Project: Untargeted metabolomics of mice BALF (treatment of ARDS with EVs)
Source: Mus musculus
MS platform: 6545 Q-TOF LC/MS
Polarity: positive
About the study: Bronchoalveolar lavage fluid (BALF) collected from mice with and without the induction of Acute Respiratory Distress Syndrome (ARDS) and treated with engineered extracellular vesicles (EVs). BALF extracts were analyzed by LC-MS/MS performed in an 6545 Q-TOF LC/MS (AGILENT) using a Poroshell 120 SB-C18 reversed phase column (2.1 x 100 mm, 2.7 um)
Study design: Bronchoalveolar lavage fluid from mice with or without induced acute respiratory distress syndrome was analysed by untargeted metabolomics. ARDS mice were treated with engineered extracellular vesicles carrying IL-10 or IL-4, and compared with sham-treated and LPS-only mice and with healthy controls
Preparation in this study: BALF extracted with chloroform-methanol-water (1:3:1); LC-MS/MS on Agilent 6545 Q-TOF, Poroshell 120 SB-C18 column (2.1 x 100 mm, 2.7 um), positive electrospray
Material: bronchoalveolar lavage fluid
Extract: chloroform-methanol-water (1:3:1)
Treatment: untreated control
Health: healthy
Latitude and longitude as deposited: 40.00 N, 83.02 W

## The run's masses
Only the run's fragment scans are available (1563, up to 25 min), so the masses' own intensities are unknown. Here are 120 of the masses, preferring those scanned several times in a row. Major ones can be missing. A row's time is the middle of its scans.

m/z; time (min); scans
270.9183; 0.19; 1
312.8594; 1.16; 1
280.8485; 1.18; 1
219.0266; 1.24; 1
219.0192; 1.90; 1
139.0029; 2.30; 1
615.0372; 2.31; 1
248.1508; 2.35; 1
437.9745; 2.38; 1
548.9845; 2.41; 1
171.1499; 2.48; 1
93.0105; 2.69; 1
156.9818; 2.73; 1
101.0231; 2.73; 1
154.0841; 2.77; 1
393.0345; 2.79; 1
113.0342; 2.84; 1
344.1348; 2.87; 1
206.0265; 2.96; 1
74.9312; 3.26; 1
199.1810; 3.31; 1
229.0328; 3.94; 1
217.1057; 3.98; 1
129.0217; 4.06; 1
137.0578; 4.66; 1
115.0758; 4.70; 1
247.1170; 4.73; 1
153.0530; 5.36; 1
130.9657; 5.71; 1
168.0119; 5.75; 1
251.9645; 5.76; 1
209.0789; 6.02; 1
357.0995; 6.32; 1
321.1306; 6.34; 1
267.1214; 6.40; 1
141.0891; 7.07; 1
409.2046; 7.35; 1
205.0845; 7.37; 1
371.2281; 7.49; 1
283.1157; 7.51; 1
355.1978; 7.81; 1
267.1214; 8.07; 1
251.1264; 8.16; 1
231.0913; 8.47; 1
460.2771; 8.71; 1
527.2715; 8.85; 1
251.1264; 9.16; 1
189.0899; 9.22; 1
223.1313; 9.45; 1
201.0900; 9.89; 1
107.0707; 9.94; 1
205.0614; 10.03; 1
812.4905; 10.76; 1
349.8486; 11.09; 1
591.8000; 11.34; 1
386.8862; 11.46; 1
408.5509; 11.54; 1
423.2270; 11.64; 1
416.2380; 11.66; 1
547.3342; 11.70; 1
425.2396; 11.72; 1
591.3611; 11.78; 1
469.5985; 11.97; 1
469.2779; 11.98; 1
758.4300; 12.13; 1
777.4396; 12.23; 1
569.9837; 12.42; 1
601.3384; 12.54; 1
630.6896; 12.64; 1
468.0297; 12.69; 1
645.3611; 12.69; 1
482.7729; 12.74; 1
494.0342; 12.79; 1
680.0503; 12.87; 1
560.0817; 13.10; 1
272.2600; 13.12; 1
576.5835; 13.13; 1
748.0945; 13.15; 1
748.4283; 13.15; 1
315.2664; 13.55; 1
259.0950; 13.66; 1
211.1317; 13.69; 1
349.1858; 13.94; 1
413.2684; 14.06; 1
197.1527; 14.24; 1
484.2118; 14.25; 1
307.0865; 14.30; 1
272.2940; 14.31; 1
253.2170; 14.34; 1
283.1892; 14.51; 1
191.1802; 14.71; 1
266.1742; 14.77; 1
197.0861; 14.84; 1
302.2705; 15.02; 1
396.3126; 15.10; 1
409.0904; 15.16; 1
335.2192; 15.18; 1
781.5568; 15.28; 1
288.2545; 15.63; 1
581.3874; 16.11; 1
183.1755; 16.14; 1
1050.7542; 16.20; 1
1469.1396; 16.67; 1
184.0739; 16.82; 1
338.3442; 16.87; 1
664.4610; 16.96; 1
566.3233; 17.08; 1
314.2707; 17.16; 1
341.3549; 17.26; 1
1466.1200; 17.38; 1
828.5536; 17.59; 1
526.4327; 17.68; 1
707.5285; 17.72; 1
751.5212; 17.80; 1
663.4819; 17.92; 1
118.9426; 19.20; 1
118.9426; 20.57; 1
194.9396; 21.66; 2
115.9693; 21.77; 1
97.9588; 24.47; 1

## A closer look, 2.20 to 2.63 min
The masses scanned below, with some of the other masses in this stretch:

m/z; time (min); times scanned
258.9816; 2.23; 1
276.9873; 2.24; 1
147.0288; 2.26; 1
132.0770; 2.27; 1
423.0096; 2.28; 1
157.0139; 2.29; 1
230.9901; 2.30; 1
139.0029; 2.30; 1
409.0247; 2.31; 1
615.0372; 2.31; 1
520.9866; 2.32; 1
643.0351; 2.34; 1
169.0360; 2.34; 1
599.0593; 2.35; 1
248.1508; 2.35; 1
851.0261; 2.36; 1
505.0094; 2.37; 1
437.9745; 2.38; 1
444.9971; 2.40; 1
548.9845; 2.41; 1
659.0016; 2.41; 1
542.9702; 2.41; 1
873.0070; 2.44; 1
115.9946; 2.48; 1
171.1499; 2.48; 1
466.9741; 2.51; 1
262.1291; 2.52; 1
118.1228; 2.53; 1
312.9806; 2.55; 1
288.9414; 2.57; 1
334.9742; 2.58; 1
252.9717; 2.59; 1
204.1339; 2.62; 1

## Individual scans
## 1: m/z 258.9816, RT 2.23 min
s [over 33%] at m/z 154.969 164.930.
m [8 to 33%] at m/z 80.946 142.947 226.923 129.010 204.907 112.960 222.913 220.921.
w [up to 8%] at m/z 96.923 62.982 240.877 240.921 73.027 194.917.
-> Likely inorganic or metal-containing ion. Confidence 0.65.

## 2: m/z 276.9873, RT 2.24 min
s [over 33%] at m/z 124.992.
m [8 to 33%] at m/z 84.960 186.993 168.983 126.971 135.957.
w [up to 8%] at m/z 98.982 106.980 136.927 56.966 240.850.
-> Likely inorganic or metal-containing ion. Confidence 0.80.

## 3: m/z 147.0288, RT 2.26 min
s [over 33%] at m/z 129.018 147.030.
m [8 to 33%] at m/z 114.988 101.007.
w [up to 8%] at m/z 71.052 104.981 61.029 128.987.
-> Tentatively 3-hydroxypent-2-enedioic acid, O=C(O)C=C(O)CC(=O)O (C5H6O5, [M+H]+). Confidence 0.55.
Annotated peaks: 61.029 C2H5O2+ loss of C3H2O3; 104.981 C2HO5+ loss of C3H6; 129.018 C5H5O4+ loss of H2O; 147.030 C5H7O5+ (precursor)
Ranked candidates for C5H6O5 [M+H]+: 0.55 3-hydroxypent-2-enedioic acid, O=C(O)C=C(O)CC(=O)O; 0.45 none of these

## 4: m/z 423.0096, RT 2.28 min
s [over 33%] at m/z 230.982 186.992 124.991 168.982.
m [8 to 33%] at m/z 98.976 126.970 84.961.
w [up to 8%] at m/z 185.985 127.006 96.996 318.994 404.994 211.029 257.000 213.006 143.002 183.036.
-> Likely metal adduct ion. Confidence 0.51.

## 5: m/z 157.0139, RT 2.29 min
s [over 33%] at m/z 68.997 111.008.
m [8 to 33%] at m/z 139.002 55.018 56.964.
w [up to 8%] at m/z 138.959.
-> Likely formula C6H4O5 ([M+H]+, ion C6H5O5+). Confidence 0.87.
Annotated peaks: 55.018 C3H3O+; 68.997 C3HO2+ loss of C3H4O3; 111.008 C5H3O3+ loss of CH2O2
Ranked candidates: 0.10 2-hydroxy-6-oxopyran-4-carboxylic acid, O=C(O)c1cc(O)oc(=O)c1 as [M+H]+; 0.08 Citric acid, O=C(O)CC(O)(CC(=O)O)C(=O)O as [M+H-2H2O]+; 0.07 4-hydroxy-6-oxopyran-3-carboxylic acid, O=C(O)c1coc(=O)cc1O as [M+H]+; 0.75 none of these

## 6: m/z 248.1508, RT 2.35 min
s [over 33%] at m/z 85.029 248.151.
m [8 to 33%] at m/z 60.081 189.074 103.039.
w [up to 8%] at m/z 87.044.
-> CAR 4:0;O, C11H21NO5, [M+H]+; acylcarnitine by its class-specific fragments.
Annotated peaks: 60.081 C3H10N+; 85.029 C4H5O2+; 87.044 C4H7O2+; 103.039 C4H7O3+; 248.151 C11H22NO5+ (precursor)

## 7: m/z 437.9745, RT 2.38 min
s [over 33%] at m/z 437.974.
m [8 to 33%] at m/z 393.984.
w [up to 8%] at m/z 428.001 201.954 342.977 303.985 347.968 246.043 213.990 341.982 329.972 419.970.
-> Likely inorganic or metal-containing ion. Confidence 0.65.

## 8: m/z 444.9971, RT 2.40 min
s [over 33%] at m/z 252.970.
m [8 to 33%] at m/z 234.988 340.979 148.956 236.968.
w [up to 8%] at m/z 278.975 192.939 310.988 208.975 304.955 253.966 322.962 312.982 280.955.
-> Likely inorganic or metal-containing ion. Confidence 0.65.

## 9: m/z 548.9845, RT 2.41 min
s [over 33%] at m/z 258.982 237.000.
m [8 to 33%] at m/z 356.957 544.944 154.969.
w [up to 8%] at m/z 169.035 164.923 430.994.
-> Likely inorganic or metal-containing ion. Confidence 0.80.

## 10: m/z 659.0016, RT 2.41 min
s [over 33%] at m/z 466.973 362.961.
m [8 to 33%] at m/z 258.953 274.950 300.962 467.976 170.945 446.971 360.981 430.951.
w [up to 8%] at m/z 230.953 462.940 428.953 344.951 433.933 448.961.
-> Likely inorganic or metal-containing ion. Confidence 0.80.

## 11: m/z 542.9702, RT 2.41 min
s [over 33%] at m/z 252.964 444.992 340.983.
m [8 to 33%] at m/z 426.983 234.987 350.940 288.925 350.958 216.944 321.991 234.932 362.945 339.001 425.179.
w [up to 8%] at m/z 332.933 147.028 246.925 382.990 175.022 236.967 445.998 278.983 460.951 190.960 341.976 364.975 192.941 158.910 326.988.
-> Likely inorganic or metal-containing ion. Confidence 0.65.

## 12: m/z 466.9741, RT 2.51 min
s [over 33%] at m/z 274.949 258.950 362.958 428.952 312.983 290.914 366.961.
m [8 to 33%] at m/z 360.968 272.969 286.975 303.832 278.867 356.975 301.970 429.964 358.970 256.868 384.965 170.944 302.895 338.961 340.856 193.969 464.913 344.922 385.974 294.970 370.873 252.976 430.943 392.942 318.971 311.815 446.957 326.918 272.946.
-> Likely inorganic or metal-containing ion. Confidence 0.65.

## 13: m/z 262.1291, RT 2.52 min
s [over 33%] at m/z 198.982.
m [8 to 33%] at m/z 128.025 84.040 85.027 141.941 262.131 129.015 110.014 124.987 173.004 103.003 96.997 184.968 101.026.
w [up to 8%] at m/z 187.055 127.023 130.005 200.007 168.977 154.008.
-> Composition C11H20NO6+; not identified further. This scan alone may not settle the call. Some main peaks are unassigned, so the spectrum may be mixed.

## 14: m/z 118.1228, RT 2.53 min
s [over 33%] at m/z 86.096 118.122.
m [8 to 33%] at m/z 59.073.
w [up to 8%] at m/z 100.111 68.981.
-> Composition C6H16NO+; not identified further. Confidence 1.00.
Annotated peaks: 86.096 C5H12N+ loss of CH4O; 118.122 C6H16NO+ (precursor)
Ranked candidates for C6H15NO [M+H]+: 0.11 N,N-diethylethanamine oxide, CC[N+]([O-])(CC)CC; 0.89 none of these

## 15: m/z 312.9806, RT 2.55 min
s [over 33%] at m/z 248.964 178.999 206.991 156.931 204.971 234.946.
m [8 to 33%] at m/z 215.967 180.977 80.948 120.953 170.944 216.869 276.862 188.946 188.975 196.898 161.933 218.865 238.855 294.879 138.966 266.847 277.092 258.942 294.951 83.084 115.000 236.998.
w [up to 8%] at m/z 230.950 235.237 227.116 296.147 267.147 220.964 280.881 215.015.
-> Likely inorganic or metal-containing ion. Confidence 0.65.

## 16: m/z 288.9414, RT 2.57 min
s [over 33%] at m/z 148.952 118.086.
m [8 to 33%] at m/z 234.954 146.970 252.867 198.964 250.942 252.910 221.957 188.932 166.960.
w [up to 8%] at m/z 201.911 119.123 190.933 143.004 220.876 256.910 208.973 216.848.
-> Likely inorganic or metal-containing ion. Confidence 0.65.

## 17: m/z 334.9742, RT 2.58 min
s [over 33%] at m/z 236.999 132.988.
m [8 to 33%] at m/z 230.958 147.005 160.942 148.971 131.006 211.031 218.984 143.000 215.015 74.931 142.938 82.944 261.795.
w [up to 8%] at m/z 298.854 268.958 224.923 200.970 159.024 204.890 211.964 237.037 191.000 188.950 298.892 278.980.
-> Likely inorganic or metal-containing ion. Confidence 0.65.

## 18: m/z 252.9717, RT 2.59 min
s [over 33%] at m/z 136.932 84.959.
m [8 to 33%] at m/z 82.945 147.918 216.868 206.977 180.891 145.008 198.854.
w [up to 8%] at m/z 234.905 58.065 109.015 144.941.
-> Likely inorganic or metal-containing ion. Confidence 0.65.

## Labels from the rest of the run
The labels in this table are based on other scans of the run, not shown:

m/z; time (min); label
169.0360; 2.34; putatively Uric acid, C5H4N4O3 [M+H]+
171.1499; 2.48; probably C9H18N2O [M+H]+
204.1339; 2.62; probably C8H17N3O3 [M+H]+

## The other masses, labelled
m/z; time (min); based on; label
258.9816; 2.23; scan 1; probably an inorganic or metal-containing ion
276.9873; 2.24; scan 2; probably an inorganic or metal-containing ion
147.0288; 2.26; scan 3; tentatively 3-hydroxypent-2-enedioic acid, C5H6O5 [M+H]+
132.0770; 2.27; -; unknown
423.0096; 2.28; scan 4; probably a metal adduct ion
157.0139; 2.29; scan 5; probably C6H4O5 [M+H]+
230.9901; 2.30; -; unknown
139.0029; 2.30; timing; probably [M+H-H2O]+ of the molecule that gives 157.0139 (C6H4O5)
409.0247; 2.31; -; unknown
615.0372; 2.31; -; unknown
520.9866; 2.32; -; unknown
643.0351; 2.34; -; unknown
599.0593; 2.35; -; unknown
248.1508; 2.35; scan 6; CAR 4:0;O, C11H21NO5 [M+H]+
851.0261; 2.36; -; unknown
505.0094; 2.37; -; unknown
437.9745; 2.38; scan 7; probably an inorganic or metal-containing ion
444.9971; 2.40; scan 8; probably an inorganic or metal-containing ion
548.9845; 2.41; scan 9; probably an inorganic or metal-containing ion
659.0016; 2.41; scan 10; probably an inorganic or metal-containing ion
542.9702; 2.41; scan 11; probably an inorganic or metal-containing ion
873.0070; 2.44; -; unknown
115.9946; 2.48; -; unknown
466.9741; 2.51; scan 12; probably an inorganic or metal-containing ion
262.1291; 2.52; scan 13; probably C11H20NO6+ (the spectrum may be mixed)
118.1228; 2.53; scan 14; C6H16NO+
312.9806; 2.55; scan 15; probably an inorganic or metal-containing ion
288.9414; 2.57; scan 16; probably an inorganic or metal-containing ion
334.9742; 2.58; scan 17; probably an inorganic or metal-containing ion
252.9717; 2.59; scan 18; probably an inorganic or metal-containing ion

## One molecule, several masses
- At 2.29 min, 2 masses probably come from one molecule, C6H4O5: 157.0139 [M+H]+ and 139.0029 [M+H-H2O]+.